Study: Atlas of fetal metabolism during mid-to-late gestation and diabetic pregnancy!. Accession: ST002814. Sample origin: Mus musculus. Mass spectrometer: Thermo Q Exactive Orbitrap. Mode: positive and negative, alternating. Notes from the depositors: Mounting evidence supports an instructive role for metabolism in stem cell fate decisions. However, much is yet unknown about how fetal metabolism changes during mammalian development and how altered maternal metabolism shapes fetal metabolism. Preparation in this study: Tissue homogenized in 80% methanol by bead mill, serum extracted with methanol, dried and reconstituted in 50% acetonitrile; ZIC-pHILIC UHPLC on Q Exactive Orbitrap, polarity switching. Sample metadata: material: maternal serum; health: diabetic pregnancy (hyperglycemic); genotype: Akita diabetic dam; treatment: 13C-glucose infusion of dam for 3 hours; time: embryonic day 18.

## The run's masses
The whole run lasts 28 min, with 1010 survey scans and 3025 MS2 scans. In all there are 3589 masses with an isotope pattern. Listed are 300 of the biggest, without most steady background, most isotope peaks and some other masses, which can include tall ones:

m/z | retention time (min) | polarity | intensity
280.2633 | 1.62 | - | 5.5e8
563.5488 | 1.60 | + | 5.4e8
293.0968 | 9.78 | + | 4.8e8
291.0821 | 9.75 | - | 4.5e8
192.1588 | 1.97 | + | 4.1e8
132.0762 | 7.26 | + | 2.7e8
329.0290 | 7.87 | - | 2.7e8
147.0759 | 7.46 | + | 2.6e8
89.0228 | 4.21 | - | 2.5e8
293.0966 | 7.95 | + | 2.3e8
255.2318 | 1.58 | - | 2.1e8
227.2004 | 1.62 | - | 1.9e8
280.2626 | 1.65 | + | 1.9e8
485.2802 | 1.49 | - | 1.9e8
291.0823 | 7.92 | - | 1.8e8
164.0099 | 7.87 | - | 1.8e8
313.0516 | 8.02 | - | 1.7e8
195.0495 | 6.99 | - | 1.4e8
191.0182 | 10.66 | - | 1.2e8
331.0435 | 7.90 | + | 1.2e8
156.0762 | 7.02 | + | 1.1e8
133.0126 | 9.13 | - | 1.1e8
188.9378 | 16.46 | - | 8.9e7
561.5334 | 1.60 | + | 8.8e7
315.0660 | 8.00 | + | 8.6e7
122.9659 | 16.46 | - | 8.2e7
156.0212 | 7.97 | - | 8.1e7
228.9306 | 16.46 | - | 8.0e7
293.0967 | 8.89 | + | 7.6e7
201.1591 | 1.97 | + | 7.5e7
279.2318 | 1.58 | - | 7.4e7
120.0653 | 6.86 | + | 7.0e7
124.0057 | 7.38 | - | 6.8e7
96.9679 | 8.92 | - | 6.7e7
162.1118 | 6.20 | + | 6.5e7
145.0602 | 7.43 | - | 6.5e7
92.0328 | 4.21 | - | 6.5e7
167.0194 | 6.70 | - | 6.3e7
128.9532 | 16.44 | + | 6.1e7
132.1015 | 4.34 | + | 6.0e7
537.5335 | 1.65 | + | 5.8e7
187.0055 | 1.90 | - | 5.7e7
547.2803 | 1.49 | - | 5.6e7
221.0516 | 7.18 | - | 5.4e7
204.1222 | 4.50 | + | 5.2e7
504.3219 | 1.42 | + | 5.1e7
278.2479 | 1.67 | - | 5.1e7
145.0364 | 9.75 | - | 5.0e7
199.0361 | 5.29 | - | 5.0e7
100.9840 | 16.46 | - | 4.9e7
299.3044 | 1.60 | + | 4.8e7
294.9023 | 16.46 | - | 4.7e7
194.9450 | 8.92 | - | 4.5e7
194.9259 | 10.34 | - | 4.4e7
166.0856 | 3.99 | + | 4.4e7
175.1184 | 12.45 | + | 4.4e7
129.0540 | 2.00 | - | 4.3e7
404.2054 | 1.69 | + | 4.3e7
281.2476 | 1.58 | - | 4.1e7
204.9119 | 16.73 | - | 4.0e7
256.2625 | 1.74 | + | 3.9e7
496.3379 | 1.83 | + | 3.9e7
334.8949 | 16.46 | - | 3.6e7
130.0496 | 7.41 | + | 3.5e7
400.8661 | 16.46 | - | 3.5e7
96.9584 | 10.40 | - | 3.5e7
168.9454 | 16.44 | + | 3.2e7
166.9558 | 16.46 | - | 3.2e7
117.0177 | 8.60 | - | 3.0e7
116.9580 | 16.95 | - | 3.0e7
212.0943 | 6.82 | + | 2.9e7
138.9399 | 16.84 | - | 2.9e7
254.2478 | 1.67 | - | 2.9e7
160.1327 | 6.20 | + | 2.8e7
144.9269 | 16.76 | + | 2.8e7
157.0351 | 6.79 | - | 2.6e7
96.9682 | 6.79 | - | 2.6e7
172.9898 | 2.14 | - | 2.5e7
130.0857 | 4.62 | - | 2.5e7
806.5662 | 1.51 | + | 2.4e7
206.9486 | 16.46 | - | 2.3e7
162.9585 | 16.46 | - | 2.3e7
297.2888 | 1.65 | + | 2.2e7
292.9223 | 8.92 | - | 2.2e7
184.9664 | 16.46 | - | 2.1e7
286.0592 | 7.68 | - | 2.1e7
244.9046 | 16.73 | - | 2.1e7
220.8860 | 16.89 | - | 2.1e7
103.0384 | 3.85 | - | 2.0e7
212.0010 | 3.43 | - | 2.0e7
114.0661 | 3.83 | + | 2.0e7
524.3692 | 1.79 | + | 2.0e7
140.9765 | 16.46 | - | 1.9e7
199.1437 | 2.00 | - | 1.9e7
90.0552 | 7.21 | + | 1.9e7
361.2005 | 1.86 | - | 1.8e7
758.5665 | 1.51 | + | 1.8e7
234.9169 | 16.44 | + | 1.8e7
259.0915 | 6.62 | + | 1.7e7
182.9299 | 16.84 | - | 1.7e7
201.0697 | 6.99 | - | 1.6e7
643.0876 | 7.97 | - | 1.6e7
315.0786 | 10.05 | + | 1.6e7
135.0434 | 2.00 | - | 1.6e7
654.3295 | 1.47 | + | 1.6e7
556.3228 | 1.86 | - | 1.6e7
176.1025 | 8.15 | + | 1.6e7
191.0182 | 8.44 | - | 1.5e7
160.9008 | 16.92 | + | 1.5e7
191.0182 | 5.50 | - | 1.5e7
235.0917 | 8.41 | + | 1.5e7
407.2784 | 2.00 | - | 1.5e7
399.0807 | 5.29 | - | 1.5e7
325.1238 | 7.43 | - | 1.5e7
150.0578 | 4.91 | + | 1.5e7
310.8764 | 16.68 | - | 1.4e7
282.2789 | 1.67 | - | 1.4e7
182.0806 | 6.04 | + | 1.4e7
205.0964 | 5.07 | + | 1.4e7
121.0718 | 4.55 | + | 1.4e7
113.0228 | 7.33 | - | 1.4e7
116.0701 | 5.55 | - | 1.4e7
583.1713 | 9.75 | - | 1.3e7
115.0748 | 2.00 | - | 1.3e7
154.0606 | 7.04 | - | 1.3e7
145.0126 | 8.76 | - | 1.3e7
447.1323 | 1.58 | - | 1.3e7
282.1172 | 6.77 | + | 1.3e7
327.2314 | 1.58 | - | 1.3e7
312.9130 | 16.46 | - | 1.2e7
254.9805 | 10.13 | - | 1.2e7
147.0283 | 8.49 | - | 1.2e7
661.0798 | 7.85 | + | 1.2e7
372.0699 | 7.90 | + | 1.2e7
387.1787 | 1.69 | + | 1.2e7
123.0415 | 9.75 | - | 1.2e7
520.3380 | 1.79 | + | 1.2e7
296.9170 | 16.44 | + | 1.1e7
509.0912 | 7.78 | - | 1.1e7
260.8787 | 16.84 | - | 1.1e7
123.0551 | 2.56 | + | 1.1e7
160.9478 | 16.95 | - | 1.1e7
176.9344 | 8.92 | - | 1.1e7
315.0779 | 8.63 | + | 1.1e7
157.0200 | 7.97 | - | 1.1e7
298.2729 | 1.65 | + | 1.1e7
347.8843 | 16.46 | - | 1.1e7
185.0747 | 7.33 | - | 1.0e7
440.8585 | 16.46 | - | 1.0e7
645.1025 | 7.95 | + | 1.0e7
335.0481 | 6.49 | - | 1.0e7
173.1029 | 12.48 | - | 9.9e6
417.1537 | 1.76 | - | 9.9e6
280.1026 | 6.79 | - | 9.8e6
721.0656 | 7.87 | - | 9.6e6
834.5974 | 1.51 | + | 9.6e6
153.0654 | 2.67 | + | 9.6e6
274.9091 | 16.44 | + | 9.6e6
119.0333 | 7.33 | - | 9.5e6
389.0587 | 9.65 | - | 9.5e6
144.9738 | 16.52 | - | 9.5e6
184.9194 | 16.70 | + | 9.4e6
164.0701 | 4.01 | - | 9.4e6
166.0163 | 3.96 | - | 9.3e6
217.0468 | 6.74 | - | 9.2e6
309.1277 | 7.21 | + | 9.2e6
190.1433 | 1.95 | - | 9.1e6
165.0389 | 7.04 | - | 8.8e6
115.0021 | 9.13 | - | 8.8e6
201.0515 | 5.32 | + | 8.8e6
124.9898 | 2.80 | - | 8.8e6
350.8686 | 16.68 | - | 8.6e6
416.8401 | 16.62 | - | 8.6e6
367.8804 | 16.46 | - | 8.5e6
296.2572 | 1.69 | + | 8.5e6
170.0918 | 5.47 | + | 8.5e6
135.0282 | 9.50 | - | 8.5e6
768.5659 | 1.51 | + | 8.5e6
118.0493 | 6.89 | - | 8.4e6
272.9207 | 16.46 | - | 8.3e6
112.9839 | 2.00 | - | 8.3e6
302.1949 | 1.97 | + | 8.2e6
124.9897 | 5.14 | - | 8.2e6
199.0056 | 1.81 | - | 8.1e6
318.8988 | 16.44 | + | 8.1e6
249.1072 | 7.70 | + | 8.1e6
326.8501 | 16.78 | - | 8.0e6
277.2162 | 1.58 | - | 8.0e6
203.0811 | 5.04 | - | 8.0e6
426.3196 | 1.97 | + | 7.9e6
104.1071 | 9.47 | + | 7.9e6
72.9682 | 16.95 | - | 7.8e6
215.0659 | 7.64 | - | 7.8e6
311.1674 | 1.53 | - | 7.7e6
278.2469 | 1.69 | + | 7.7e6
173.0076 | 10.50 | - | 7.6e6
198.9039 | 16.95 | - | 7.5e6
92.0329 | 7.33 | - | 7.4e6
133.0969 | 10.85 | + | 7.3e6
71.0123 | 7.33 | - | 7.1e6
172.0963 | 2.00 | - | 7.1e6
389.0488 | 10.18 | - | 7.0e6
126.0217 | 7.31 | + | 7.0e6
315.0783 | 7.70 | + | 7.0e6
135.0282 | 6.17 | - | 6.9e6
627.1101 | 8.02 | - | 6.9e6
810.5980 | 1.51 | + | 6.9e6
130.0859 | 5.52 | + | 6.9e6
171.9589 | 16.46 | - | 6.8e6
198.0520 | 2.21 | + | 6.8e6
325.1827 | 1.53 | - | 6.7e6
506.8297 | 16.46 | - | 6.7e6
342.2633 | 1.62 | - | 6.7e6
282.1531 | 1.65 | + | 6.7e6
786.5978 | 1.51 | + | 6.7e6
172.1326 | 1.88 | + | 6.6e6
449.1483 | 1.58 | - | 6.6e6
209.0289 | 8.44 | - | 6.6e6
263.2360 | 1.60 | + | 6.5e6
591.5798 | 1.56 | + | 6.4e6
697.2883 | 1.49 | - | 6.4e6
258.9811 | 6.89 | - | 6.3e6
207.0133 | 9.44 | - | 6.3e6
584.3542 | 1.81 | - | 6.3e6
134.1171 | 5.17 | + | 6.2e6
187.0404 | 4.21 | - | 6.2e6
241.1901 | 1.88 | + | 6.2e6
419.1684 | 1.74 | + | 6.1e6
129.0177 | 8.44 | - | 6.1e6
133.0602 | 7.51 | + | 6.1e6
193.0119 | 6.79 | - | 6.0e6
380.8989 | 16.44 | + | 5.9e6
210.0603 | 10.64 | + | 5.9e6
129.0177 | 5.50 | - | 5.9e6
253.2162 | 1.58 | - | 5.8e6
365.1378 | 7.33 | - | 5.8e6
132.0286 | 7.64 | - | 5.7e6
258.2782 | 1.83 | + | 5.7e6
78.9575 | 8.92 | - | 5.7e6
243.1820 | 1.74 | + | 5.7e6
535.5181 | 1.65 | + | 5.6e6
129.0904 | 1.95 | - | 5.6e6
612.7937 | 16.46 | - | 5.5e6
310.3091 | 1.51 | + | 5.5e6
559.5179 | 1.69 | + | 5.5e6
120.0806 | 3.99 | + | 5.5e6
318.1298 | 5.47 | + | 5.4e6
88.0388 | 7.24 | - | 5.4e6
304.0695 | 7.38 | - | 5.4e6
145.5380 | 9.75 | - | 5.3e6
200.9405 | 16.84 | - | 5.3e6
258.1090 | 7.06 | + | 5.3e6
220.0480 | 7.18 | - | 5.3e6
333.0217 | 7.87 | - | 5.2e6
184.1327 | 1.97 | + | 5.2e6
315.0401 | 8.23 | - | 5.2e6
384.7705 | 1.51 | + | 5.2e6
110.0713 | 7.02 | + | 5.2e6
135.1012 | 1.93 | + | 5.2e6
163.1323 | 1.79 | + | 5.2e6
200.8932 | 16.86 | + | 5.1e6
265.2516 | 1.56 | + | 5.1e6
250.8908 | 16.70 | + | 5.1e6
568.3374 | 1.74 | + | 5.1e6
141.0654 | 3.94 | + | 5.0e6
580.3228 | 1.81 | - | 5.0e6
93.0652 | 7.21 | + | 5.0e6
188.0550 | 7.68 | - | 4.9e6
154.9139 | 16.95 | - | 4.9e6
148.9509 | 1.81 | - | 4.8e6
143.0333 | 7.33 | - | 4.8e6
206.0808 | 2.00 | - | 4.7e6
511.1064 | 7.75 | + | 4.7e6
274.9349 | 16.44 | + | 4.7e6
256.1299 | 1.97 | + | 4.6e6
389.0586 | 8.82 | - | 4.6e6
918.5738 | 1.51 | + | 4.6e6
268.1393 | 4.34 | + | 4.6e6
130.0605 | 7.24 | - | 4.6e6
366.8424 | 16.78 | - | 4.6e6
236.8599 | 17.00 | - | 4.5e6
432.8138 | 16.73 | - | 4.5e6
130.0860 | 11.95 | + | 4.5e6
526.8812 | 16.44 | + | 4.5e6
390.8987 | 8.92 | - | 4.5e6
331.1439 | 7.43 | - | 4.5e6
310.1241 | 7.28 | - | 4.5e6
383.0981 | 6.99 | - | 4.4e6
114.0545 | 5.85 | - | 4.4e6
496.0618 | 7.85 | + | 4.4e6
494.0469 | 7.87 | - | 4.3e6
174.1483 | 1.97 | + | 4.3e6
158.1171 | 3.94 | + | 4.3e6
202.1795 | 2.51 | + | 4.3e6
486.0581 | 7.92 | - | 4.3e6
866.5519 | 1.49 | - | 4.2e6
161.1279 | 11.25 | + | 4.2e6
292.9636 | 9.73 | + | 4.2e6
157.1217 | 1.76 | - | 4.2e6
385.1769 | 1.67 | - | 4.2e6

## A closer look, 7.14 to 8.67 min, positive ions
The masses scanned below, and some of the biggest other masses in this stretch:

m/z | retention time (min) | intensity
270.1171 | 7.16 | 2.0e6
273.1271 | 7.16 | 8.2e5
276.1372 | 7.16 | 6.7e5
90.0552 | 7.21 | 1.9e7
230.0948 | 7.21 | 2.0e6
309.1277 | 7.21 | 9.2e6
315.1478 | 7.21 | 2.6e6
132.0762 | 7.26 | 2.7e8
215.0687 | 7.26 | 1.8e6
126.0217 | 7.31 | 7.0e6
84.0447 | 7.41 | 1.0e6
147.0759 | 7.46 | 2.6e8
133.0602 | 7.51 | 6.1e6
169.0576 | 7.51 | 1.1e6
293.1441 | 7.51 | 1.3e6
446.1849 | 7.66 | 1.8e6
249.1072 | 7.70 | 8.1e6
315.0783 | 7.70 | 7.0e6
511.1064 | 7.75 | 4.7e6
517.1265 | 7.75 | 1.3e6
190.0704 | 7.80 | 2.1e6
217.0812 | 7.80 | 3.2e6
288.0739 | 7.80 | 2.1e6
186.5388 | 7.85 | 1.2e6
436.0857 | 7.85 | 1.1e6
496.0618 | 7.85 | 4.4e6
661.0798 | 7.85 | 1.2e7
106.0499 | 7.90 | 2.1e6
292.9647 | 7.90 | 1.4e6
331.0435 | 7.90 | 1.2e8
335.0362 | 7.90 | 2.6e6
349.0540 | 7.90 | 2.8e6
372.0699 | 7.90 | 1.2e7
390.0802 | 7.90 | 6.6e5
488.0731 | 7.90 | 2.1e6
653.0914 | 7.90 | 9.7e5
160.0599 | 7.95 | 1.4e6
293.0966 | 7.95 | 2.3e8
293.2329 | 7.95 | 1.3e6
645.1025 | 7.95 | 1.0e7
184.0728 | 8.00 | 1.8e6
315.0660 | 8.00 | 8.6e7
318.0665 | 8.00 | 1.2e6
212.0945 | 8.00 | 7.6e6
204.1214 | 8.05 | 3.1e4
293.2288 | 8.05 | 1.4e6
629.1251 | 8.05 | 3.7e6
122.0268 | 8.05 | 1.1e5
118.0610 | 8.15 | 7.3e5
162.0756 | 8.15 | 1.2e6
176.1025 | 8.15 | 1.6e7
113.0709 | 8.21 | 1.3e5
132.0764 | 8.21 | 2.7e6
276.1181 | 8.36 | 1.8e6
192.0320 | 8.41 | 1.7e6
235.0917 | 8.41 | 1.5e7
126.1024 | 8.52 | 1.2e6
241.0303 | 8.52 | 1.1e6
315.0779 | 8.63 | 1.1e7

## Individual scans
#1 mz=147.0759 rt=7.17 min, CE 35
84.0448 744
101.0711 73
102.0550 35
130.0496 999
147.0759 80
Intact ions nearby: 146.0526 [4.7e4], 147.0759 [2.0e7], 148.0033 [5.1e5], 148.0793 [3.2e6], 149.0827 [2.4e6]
C5H10N2O3, seen as [M+H]+. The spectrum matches Glutamine, C(CC(N)=O)C(N)C(=O)O (MSI level 2).
Annotated peaks: m/z 84.0448 C4H6NO+ | m/z 101.0711 C4H9N2O+ | m/z 102.0550 C4H8NO2+ | m/z 130.0496 C5H8NO3+ | m/z 147.0759 C5H11N2O3+ precursor

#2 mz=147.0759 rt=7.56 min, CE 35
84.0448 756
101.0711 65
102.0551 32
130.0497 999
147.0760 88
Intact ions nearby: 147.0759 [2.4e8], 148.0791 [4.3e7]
[M+H]+ of Glutamine (C5H10N2O3); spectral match. NC(=O)CCC(N)C(=O)O.
Annotated peaks: m/z 84.0448 C4H6NO+ | m/z 101.0711 C4H9N2O+ | m/z 102.0551 C4H8NO2+ | m/z 130.0497 C5H8NO3+ | m/z 147.0760 C5H11N2O3+ precursor

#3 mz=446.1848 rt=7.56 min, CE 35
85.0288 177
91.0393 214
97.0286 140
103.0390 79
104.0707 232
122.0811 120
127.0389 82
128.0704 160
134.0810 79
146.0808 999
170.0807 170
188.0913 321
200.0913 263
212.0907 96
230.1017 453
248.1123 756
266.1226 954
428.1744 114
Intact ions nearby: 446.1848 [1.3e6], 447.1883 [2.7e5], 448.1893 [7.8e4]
Likely formula C16H31NO13 ([M+H]+, ion C16H32NO13+). (p = 0.99). Likely class: Organooxygen compounds.
Annotated peaks: m/z 85.0288 C4H5O2+ | m/z 91.0393 C3H7O3+ | m/z 97.0286 C5H5O2+ | m/z 103.0390 C4H7O3+ | m/z 104.0707 C4H10NO2+ | m/z 122.0811 C4H12NO3+ | m/z 127.0389 C6H7O3+ | m/z 128.0704 C6H10NO2+ | m/z 134.0810 C5H12NO3+ | m/z 146.0808 C6H12NO3+ | m/z 170.0807 C8H12NO3+ | m/z 188.0913 C8H14NO4+ | m/z 200.0913 C9H14NO4+ | m/z 212.0907 C10H14NO4+ | m/z 230.1017 C10H16NO5+ | m/z 248.1123 C10H18NO6+ | m/z 266.1226 C10H20NO7+ | m/z 428.1744 C16H30NO12+

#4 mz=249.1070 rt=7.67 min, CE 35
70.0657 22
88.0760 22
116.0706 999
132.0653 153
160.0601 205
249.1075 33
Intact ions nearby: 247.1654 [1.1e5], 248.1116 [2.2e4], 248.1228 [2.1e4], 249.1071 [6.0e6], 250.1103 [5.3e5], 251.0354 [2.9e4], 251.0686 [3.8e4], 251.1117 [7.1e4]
Likely formula C9H16N2O6 ([M+H]+, ion C9H17N2O6+). (p = 0.99). Likely class: Carboxylic acids and derivatives.
Annotated peaks: m/z 116.0706 C5H10NO2+ | m/z 132.0653 C5H10NO3+ | m/z 160.0601 C6H10NO4+ | m/z 249.1075 C9H17N2O6+ precursor
Possible structures for C9H16N2O6 [M+H]+ (probability): 2-[2-[bis(carboxymethyl)amino]ethyl-methylamino]acetic acid, CN(CCN(CC(=O)O)CC(=O)O)CC(=O)O 49% | CC(NCCN(CC(=O)O)CC(=O)O)C(=O)O (in silico) 6% | not listed 45%

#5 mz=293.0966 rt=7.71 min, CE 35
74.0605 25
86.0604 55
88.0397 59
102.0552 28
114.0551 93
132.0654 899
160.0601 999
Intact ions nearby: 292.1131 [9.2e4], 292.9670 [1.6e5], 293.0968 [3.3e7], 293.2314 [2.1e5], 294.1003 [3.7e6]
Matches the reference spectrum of EDTA. Formula C10H16N2O8, ion [M+H]+, structure O=C(O)CN(CCN(CC(=O)O)CC(=O)O)CC(=O)O. Class: Organic acids and derivatives / Carboxylic acids and derivatives.
Annotated peaks: m/z 74.0605 C3H8NO+ | m/z 86.0604 C4H8NO+ | m/z 88.0397 C3H6NO2+ | m/z 102.0552 C4H8NO2+ | m/z 114.0551 C5H8NO2+ | m/z 132.0654 C5H10NO3+ | m/z 160.0601 C6H10NO4+

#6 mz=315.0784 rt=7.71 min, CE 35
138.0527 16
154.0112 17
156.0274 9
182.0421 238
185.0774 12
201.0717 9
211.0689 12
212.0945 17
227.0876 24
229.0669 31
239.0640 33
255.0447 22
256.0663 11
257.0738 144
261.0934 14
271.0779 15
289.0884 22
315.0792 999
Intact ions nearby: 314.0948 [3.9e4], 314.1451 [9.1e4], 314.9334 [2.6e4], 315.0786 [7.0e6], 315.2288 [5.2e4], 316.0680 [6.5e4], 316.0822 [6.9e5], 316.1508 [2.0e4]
Tentative: EDTA (C10H16N2O8, [M+Na]+), O=C(O)CN(CCN(CC(=O)O)CC(=O)O)CC(=O)O, or a close isomer. Class: Organic acids and derivatives / Carboxylic acids and derivatives.
Annotated peaks: m/z 138.0527 C5H9NNaO2+ | m/z 154.0112 C4H5NNaO4+ | m/z 156.0274 C4H7NNaO4+ | m/z 182.0421 C6H9NNaO4+ | m/z 239.0640 C8H12N2NaO5+ | m/z 257.0738 C8H14N2NaO6+ | m/z 315.0792 C10H16N2NaO8+ precursor

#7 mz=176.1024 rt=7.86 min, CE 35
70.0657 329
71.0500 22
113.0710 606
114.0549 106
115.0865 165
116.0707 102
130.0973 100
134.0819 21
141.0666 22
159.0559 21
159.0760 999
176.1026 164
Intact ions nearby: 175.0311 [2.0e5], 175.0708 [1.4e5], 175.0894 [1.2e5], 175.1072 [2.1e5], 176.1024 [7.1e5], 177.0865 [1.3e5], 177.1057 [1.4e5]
C6H13N3O3, seen as [M+H]+. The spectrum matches Citrulline, NC(=O)NCCCC(N)C(=O)O (MSI level 2).
Annotated peaks: m/z 70.0657 C4H8N+ | m/z 113.0710 C5H9N2O+ | m/z 114.0549 C5H8NO2+ | m/z 115.0865 C5H11N2O+ | m/z 116.0707 C5H10NO2+ | m/z 130.0973 C5H12N3O+ | m/z 141.0666 C6H9N2O2+ | m/z 159.0760 C6H11N2O3+ | m/z 176.1026 C6H14N3O3+ precursor

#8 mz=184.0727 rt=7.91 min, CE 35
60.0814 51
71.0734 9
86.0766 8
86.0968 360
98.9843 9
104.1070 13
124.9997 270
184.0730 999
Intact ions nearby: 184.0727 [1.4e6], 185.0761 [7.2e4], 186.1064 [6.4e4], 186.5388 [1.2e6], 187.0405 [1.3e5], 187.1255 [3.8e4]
The ion is C5H15NO4P+. (p = 1.00).
Annotated peaks: m/z 60.0814 C3H10N+ | m/z 86.0968 C5H12N+ | m/z 124.9997 C2H6O4P+ | m/z 184.0730 C5H15NO4P+ precursor

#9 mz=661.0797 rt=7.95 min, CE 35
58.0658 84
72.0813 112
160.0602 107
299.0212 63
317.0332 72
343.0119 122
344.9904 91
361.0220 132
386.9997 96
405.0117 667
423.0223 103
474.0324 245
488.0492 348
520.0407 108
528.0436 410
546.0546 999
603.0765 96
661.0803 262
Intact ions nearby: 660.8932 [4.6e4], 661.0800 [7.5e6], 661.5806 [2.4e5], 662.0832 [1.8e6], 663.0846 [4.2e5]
Low-mass fragments fit 72.0813 C4H10N+, 58.0658 C3H8N+. No formula scored well. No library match.

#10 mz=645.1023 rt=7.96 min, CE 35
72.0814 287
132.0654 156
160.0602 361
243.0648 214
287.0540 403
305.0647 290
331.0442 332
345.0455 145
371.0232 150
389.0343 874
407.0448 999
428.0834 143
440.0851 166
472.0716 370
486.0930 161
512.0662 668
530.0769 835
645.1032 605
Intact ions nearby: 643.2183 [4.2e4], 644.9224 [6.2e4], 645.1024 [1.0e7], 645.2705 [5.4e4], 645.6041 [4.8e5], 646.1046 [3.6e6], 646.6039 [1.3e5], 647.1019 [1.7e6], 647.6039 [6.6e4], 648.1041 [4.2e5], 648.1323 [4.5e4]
Low-mass fragments fit 132.0654 C5H10NO3+, 72.0814 C4H10N+. No formula scored well. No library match.

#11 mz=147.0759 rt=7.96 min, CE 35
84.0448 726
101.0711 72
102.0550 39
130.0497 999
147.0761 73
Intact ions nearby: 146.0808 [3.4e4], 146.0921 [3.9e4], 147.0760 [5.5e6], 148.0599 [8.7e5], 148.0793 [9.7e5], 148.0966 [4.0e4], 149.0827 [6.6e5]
Precursor loses NH3 to 130.0497. Low-mass fragments fit 130.0497 C5H8NO3+, 101.0711 C4H9N2O+, 84.0448 C4H6NO+. Often a marker: 84.0448 (glutamate or glutamine fragment); isomers are possible. No formula scored well. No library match.

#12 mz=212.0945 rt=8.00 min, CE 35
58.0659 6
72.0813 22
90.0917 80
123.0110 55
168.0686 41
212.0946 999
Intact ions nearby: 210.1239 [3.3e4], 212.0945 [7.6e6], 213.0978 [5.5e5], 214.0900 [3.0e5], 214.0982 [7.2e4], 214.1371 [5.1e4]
The ion is C7H18NO4S+. (p = 1.00). Likely class: Organic sulfonic acids and derivatives.
Annotated peaks: m/z 58.0659 C3H8N+ | m/z 72.0813 C4H10N+ | m/z 90.0917 C4H12NO+ | m/z 123.0110 C3H7O3S+ | m/z 168.0686 C5H14NO3S+ | m/z 212.0946 C7H18NO4S+ precursor

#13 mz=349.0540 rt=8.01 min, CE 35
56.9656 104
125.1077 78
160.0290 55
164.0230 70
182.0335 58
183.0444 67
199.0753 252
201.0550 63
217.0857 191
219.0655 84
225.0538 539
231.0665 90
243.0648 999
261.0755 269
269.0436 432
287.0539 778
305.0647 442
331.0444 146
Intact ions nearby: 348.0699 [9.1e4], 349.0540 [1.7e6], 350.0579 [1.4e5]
Precursor loses H2O to 331.0444, CO2 to 305.0647. Candidate ion formulas, none certain: C16H13O9+ 0.85; C10H14N4O8P+ 0.13. Assuming C16H13O9+: assigned ions: 331.0444 C16H11O8+, 305.0647 C15H13O7+, 287.0539 C15H11O6+, 269.0436 C15H9O5+, 261.0755 C14H13O5+, 243.0648 C14H11O4+, 231.0665 C13H11O4+, 225.0538 C14H9O3+, 219.0655 C12H11O4+, 217.0857 C13H13O3+, 201.0550 C12H9O3+, 199.0753 C13H11O2+, 183.0444 C12H7O2+. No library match. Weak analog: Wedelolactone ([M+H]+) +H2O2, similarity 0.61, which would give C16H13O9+.

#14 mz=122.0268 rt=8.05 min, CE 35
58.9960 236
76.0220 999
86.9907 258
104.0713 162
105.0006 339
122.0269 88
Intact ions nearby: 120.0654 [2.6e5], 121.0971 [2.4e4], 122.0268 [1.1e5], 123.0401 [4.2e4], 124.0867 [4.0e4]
Tentatively Cysteine, NC(CS)C(=O)O (C3H7NO2S, [M+H]+). (p = 0.57). Likely class: Carboxylic acids and derivatives.
Annotated peaks: m/z 58.9960 C2H3S+ | m/z 76.0220 C2H6NS+ | m/z 86.9907 C3H3OS+ | m/z 105.0006 C3H5O2S+ | m/z 122.0269 C3H8NO2S+ precursor
Possible structures for C3H7NO2S [M+H]+ (probability): Cysteine, NC(CS)C(=O)O 57% | not listed 43%

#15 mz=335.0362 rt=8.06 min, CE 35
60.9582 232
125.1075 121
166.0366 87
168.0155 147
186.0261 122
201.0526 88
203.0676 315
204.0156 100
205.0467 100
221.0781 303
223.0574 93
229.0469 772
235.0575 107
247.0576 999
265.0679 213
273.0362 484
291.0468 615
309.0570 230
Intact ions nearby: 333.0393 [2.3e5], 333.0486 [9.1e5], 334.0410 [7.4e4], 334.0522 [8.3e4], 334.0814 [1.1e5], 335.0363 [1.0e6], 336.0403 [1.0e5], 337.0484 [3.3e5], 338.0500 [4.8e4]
Precursor loses CO2 to 291.0468. Low-mass fragments fit 125.1075 C7H13N2+. No formula scored well. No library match.

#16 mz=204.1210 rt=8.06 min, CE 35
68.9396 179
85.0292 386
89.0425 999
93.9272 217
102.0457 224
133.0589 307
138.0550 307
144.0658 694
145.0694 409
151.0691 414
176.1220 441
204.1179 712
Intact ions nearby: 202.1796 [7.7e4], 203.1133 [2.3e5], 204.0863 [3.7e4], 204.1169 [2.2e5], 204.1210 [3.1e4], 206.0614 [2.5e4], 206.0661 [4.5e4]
Low-mass fragments fit 144.0658 C6H10NO3+. No formula scored well. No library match. The spectrum may be mixed.

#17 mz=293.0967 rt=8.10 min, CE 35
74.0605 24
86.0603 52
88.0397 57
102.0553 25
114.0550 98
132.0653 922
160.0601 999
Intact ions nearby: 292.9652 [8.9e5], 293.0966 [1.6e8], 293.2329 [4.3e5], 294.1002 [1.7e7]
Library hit: EDTA; C10H16N2O8; [M+H]+; O=C(O)CN(CCN(CC(=O)O)CC(=O)O)CC(=O)O. Belongs to Organic acids and derivatives > Carboxylic acids and derivatives.
Annotated peaks: m/z 74.0605 C3H8NO+ | m/z 86.0603 C4H8NO+ | m/z 88.0397 C3H6NO2+ | m/z 102.0553 C4H8NO2+ | m/z 114.0550 C5H8NO2+ | m/z 132.0653 C5H10NO3+ | m/z 160.0601 C6H10NO4+

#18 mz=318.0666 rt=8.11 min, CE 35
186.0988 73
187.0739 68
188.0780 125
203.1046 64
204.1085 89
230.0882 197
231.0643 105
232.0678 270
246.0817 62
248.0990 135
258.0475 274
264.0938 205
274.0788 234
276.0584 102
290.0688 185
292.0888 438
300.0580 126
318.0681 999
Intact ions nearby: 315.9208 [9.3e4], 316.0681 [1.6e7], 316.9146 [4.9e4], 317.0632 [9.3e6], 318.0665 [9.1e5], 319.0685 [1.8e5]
Precursor loses H2O to 300.0580, CO2 to 274.0788, C2H4O2 to 258.0475, C3H2O3 to 232.0678. No formula scored well. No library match.

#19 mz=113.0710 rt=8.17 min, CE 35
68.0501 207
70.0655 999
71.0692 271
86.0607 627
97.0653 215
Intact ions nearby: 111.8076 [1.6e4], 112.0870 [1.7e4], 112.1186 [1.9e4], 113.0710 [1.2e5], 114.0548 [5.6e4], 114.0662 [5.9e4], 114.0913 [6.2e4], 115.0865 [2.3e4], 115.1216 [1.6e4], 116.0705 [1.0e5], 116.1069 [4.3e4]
This mass peaks at the same time as that of scan 7, whose fragments include this mass, so it may be a piece broken off in the ion source. From this scan alone: The ion is C5H9N2O+. This scan alone may not settle the call. (p = 0.96).
Annotated peaks: m/z 68.0501 C4H6N+ | m/z 70.0655 C4H8N+ | m/z 86.0607 C4H8NO+

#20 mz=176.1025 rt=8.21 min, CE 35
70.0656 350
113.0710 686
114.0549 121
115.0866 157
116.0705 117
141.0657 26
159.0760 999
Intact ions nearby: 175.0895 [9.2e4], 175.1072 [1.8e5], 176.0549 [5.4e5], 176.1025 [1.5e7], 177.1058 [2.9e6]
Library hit: Citrulline; C6H13N3O3; [M+H]+; NC(=O)NCCCC(N)C(=O)O. A positional isomer or stereoisomer could give the same spectrum.
Annotated peaks: m/z 70.0656 C4H8N+ | m/z 113.0710 C5H9N2O+ | m/z 114.0549 C5H8NO2+ | m/z 115.0866 C5H11N2O+ | m/z 116.0705 C5H10NO2+ | m/z 141.0657 C6H9N2O2+ | m/z 159.0760 C6H11N2O3+

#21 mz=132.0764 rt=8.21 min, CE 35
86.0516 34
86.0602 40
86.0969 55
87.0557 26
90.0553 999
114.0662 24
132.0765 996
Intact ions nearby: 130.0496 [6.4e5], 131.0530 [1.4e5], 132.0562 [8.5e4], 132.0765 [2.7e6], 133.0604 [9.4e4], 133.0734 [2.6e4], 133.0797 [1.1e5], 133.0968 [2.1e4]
Tentatively Creatine, CN(CC(=O)O)C(=N)N (C4H9N3O2, [M+H]+). (p = 0.68). Likely class: Carboxylic acids and derivatives.
Annotated peaks: m/z 90.0553 C3H8NO2+ | m/z 132.0765 C4H10N3O2+ precursor
Possible structures for C4H9N3O2 [M+H]+ (probability): Creatine, CN(CC(=O)O)C(=N)N 68% | not listed 32%

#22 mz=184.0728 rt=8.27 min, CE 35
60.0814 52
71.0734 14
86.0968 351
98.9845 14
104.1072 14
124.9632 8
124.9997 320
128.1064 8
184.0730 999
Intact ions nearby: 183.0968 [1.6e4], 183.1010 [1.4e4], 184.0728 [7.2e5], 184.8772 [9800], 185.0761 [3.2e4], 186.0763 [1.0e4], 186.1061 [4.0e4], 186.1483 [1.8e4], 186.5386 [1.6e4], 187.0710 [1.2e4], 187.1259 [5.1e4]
The ion is C5H15NO4P+. (p = 1.00).
Annotated peaks: m/z 60.0814 C3H10N+ | m/z 86.0968 C5H12N+ | m/z 104.1072 C5H14NO+ | m/z 124.9997 C2H6O4P+ | m/z 184.0730 C5H15NO4P+ precursor

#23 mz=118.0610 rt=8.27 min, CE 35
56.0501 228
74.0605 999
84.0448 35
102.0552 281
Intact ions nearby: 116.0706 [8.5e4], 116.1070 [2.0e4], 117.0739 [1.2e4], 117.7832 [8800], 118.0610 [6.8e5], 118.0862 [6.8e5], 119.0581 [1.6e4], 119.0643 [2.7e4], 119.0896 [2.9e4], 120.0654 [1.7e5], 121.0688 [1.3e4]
Likely formula C3H7N3O2 ([M+H]+, ion C3H8N3O2+). The spectrum may be mixed.

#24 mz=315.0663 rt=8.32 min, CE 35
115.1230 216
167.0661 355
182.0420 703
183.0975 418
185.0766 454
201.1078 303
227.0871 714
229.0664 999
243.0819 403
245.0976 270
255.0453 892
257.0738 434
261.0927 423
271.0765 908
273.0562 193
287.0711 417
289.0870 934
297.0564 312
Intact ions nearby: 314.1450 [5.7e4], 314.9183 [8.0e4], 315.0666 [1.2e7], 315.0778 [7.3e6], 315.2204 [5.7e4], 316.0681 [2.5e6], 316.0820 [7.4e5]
Precursor loses H2O to 297.0564, CO2 to 271.0765, C2H4O2 to 255.0453, C3H2O3 to 229.0664. No formula scored well. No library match.

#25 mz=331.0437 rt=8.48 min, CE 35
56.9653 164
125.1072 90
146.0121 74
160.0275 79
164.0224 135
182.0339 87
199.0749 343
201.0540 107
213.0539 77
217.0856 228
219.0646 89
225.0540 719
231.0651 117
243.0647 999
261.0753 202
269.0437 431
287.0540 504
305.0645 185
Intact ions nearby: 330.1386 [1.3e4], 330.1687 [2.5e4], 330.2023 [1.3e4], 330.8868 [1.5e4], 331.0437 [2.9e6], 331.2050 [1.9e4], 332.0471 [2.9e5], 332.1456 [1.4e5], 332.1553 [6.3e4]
Precursor loses CO2 to 287.0540. Low-mass fragments fit 125.1072 C7H13N2+. No formula scored well. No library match.

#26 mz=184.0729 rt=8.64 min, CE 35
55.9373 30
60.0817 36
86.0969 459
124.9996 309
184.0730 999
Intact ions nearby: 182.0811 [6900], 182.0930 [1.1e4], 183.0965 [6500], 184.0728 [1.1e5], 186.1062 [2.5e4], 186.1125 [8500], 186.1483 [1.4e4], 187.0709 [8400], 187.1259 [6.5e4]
Best structure, with high confidence: Phosphocholine, C[N+](C)(C)CCOP(=O)([O-])O (C5H15NO4P, [M]+). (p = 0.96).
Annotated peaks: m/z 60.0817 C3H10N+ protonated trimethylamine | m/z 86.0969 C5H12N+ | m/z 124.9996 C2H6O4P+ | m/z 184.0730 C5H15NO4P+ precursor
Possible structures for C5H14NO4P [M]+ (probability): Phosphocholine, C[N+](C)(C)CCOP(=O)([O-])O 96% | not listed 4%

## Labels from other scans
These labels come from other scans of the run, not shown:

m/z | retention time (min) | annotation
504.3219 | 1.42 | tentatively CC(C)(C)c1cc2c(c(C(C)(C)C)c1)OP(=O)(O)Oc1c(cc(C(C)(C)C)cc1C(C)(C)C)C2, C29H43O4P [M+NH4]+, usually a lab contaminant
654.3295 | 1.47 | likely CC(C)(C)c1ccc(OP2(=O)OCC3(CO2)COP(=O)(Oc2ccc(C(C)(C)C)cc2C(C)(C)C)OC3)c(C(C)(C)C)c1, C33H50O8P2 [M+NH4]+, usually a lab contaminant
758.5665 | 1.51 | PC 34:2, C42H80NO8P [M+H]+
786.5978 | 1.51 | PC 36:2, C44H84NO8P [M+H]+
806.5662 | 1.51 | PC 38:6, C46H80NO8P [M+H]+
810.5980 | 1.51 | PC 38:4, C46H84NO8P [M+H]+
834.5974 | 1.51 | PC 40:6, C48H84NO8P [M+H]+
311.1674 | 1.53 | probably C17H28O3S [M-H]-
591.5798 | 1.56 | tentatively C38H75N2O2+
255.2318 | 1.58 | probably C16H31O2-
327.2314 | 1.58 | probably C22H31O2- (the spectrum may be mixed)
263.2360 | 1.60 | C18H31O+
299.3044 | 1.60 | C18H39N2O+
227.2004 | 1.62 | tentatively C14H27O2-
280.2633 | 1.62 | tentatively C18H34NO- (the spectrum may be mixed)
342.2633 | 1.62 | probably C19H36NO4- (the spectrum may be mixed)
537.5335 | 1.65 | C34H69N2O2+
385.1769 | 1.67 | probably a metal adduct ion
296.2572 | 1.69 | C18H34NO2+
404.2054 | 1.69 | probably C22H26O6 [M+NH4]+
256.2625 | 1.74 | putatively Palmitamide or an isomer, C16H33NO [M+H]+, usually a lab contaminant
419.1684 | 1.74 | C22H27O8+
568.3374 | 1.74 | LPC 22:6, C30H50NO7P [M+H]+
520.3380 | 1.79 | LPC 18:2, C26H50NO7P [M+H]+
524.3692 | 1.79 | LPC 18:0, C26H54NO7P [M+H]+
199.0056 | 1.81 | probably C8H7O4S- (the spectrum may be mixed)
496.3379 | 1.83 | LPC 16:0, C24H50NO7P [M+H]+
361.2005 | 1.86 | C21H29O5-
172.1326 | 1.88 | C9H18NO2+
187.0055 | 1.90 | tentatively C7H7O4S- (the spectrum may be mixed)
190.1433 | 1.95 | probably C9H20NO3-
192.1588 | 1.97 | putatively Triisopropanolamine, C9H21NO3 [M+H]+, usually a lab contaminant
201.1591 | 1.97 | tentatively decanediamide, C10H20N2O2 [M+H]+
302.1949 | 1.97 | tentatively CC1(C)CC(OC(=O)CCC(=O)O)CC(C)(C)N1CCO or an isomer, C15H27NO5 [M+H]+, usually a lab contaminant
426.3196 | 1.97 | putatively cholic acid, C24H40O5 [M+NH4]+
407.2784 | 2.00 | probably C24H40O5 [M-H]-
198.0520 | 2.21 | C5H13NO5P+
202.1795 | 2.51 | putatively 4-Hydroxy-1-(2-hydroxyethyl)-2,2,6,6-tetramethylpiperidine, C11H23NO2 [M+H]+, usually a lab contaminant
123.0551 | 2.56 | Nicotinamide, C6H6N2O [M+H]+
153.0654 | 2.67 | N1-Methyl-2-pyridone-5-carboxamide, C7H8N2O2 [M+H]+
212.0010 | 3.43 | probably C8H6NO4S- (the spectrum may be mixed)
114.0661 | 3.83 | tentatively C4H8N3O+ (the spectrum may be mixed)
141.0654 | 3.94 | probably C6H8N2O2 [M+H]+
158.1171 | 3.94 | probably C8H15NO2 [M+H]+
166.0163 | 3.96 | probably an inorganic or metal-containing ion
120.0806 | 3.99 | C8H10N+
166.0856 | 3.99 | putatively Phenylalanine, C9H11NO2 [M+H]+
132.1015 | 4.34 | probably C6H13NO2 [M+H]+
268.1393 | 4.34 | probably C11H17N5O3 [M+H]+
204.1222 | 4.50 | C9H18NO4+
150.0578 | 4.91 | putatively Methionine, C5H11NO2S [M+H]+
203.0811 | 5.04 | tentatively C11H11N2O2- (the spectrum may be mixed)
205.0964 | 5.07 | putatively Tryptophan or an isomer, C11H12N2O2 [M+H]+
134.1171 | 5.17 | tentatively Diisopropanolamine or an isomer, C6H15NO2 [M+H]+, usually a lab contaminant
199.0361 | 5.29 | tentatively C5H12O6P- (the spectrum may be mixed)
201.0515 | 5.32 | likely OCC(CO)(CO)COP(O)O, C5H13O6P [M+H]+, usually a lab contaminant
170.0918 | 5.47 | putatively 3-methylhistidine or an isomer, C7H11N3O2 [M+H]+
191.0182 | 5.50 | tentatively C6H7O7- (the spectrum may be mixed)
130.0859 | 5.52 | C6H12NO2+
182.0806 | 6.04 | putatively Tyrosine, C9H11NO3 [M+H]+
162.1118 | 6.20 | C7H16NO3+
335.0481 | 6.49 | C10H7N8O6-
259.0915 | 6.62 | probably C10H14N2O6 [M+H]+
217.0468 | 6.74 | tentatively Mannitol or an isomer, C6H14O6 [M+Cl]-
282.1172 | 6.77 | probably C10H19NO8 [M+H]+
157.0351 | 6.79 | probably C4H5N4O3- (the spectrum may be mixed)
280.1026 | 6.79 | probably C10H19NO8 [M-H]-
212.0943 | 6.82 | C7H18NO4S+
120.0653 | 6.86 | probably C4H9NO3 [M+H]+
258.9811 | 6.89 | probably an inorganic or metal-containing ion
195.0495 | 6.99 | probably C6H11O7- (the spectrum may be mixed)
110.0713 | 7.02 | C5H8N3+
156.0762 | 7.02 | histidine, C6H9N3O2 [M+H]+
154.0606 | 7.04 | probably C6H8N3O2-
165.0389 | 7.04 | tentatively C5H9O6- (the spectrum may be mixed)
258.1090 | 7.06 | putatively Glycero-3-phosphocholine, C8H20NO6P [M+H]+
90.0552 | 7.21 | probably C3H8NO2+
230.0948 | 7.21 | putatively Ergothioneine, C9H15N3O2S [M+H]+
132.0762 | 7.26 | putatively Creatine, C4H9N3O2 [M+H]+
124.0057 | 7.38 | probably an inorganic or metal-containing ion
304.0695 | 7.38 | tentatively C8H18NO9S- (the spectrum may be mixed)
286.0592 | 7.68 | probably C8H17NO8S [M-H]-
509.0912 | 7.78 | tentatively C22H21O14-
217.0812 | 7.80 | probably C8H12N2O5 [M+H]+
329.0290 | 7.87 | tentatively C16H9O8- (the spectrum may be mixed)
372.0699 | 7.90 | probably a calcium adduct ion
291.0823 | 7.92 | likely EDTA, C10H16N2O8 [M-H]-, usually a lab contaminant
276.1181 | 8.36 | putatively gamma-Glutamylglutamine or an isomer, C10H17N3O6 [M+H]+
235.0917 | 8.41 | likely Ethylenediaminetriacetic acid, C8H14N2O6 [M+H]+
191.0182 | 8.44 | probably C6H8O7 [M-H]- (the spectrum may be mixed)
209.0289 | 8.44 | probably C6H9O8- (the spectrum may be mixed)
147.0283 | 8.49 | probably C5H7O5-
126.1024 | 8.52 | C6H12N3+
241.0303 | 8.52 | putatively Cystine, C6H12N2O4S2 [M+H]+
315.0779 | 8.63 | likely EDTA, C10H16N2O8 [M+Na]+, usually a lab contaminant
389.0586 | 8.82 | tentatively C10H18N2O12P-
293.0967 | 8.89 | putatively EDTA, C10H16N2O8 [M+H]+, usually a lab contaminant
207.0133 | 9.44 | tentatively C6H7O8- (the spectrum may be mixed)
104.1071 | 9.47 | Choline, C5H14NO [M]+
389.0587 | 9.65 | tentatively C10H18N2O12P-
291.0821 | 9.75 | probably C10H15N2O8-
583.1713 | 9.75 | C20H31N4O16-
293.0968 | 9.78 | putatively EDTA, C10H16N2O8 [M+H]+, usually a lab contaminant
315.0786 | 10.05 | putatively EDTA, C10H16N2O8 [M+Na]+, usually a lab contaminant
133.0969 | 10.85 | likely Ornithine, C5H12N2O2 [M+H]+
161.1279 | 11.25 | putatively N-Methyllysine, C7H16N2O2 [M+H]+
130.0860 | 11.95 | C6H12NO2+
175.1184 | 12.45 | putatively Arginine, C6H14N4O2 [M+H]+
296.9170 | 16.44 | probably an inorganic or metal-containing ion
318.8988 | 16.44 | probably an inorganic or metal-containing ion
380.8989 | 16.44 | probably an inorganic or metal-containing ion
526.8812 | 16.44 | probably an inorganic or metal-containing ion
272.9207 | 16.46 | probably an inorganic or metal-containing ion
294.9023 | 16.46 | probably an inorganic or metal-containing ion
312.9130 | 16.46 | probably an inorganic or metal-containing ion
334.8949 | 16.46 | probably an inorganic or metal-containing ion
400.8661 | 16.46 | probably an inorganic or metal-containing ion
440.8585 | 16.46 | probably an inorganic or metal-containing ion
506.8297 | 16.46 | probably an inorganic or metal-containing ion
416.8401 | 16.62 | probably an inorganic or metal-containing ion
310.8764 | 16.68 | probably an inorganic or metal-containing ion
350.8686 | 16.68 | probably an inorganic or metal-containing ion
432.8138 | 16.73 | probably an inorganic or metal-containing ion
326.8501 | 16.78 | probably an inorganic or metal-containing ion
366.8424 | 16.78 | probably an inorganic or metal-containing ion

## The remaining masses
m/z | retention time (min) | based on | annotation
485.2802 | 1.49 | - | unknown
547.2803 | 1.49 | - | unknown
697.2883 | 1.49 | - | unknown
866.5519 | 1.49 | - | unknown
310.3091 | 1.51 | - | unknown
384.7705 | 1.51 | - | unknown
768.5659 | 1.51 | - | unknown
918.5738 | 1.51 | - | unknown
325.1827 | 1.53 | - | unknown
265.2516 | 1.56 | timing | probably [M+H-NH3]+ of the molecule that gives 299.3044 (C18H35NO)
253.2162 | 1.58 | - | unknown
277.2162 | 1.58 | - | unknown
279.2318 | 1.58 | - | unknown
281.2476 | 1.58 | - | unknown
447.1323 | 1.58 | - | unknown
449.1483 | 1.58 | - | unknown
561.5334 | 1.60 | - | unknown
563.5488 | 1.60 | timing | probably [2M+H]+ of the molecule that gives 299.3044 (C18H35NO)
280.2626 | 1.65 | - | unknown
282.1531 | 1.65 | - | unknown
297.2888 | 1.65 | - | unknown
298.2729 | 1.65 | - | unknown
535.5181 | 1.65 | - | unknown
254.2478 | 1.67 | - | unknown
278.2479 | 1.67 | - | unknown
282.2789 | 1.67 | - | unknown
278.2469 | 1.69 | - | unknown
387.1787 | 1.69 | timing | probably [M+H]+ of the molecule that gives 404.2054 (C22H26O6)
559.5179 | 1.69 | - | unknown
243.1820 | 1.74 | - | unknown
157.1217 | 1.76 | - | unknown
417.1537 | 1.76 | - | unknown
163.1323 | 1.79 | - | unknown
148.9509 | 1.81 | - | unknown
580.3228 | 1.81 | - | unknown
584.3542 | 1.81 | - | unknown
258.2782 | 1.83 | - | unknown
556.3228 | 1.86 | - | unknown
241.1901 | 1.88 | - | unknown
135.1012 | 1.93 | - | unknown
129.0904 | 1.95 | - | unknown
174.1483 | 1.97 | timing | probably [M+H-H2O]+ of the molecule that gives 192.1588 (putatively Triisopropanolamine), usually a lab contaminant
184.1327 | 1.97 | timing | probably [M+H-NH3]+ of the molecule that gives 201.1591 (tentatively decanediamide)
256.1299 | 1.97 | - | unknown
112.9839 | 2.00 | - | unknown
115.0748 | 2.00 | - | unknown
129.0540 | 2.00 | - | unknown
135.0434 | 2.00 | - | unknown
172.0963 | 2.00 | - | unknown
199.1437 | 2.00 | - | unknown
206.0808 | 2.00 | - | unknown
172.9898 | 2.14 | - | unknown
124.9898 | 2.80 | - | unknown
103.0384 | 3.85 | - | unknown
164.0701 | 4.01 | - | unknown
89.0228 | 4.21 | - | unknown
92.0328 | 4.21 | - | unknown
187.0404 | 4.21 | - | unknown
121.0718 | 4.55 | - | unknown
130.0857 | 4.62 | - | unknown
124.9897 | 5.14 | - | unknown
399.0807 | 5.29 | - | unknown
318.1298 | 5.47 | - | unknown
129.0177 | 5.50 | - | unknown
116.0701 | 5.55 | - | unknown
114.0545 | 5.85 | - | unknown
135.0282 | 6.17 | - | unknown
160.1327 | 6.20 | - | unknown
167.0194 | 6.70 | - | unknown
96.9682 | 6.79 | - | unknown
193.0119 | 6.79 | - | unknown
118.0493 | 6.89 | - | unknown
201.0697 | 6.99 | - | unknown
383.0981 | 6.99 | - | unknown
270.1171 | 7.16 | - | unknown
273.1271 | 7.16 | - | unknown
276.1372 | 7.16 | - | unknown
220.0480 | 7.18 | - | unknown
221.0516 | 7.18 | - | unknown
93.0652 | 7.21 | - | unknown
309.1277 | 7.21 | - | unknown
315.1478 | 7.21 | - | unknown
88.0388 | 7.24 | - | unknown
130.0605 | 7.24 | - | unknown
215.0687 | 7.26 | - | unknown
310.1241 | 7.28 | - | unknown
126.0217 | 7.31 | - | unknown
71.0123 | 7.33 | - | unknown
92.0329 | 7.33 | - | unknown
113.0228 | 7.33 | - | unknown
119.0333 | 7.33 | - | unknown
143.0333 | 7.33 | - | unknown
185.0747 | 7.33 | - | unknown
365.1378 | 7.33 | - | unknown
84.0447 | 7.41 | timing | probably an in-source fragment of the molecule that gives 147.0759 (putatively Glutamine)
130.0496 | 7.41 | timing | probably [M+H-NH3]+ of the molecule that gives 147.0759 (putatively Glutamine)
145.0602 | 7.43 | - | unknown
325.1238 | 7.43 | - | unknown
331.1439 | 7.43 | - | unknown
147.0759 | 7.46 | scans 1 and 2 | putatively Glutamine, C5H10N2O3 [M+H]+
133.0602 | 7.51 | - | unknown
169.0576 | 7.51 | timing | probably [M+Na]+ of the molecule that gives 147.0759 (putatively Glutamine)
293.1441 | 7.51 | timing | probably [2M+H]+ of the molecule that gives 147.0759 (putatively Glutamine)
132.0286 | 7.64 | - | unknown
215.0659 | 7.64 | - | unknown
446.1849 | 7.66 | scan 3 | probably C16H31NO13 [M+H]+
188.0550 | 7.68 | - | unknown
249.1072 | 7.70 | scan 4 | probably C9H16N2O6 [M+H]+
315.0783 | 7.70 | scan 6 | tentatively EDTA or an isomer, C10H16N2O8 [M+Na]+, usually a lab contaminant
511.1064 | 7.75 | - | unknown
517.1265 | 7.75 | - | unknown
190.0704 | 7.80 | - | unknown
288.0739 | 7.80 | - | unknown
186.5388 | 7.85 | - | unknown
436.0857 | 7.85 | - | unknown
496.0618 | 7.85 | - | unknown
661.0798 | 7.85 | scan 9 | unknown
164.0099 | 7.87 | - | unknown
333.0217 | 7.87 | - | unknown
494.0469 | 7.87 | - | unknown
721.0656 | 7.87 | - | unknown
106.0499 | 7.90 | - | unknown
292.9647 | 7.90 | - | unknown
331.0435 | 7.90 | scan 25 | unknown
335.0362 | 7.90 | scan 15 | unknown
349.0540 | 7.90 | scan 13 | unknown
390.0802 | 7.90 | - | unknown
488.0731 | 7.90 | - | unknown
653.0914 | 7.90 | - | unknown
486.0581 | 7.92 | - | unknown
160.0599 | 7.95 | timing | probably an in-source fragment of the molecule that gives 293.0966 (putatively EDTA), usually a lab contaminant
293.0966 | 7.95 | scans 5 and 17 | putatively EDTA, C10H16N2O8 [M+H]+, usually a lab contaminant
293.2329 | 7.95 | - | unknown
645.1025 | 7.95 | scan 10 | unknown
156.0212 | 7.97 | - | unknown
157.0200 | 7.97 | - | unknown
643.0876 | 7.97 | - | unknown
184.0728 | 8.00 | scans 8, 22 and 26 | Phosphocholine, C5H15NO4P [M]+
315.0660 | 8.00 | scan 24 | unknown
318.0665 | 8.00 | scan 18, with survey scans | probably an isotope peak of 315.0660
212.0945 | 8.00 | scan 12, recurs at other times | C7H18NO4S+ (perhaps background, or a peak's tail)
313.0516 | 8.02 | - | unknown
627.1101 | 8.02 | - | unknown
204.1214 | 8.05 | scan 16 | unknown
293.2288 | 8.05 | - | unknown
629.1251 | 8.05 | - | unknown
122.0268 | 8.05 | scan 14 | tentatively Cysteine, C3H7NO2S [M+H]+
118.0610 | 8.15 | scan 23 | probably C3H7N3O2 [M+H]+ (the spectrum may be mixed)
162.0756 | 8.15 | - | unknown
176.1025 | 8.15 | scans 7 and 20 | putatively Citrulline, C6H13N3O3 [M+H]+
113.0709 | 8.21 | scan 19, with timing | C5H9N2O+, probably an in-source fragment of the molecule that gives 176.1025 (putatively Citrulline)
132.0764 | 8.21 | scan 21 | tentatively Creatine, C4H9N3O2 [M+H]+
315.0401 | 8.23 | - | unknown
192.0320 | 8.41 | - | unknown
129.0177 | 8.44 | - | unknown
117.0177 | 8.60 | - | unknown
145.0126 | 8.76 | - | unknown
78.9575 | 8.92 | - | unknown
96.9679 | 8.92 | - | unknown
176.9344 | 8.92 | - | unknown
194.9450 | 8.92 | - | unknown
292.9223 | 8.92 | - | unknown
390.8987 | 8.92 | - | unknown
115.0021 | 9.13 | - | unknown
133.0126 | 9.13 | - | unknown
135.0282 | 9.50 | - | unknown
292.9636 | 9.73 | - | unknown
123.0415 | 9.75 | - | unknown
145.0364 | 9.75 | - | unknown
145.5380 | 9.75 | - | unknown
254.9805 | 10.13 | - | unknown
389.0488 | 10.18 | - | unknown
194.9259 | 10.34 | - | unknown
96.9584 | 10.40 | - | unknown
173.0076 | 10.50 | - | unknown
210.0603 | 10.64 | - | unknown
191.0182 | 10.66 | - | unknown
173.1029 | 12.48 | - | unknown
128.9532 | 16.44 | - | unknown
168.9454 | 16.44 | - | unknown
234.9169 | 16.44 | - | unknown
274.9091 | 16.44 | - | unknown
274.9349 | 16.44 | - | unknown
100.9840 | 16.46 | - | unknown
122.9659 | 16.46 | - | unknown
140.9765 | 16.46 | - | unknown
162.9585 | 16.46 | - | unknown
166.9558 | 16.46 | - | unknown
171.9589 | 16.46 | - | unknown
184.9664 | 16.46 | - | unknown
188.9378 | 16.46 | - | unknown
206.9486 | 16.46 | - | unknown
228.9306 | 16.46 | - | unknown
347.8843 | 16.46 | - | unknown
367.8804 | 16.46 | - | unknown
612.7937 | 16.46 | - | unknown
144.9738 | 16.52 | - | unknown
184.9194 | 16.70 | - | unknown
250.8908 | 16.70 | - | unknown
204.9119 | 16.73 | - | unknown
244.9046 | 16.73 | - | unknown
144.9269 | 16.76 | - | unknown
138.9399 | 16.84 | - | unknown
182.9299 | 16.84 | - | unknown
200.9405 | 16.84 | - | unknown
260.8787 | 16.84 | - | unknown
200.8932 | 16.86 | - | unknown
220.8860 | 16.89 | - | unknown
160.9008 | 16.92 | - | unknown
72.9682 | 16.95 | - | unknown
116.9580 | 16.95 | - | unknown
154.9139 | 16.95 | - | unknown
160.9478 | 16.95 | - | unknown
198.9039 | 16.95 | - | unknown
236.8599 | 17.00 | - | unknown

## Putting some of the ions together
- At 1.60 min, 3 masses probably come from one molecule, C18H35NO: 299.3044 [M+NH4]+, 563.5488 [2M+H]+ and 265.2516 [M+H-NH3]+.
- At 1.69 min, 2 masses probably come from one molecule, C22H26O6: 404.2054 [M+NH4]+ and 387.1787 [M+H]+.
- At 1.97 min, 2 masses probably come from one molecule, putatively Triisopropanolamine (C9H21NO3), usually a lab contaminant: 192.1588 [M+H]+ and 174.1483 [M+H-H2O]+.
- At 1.97 min, 2 masses probably come from one molecule, tentatively decanediamide (C10H20N2O2): 201.1591 [M+H]+ and 184.1327 [M+H-NH3]+.
- At 7.46 min, 5 masses probably come from one molecule, putatively Glutamine (C5H10N2O3): 147.0759 [M+H]+, 169.0576 [M+Na]+, 293.1441 [2M+H]+, 130.0496 [M+H-NH3]+ and 84.0447 fragment.
- At 7.95 min, 2 masses probably come from one molecule, putatively EDTA (C10H16N2O8), usually a lab contaminant: 293.0966 [M+H]+ and 160.0599 fragment.
- At 8.15 min, 2 masses probably come from one molecule, putatively Citrulline (C6H13N3O3): 176.1025 [M+H]+ and 113.0709 fragment.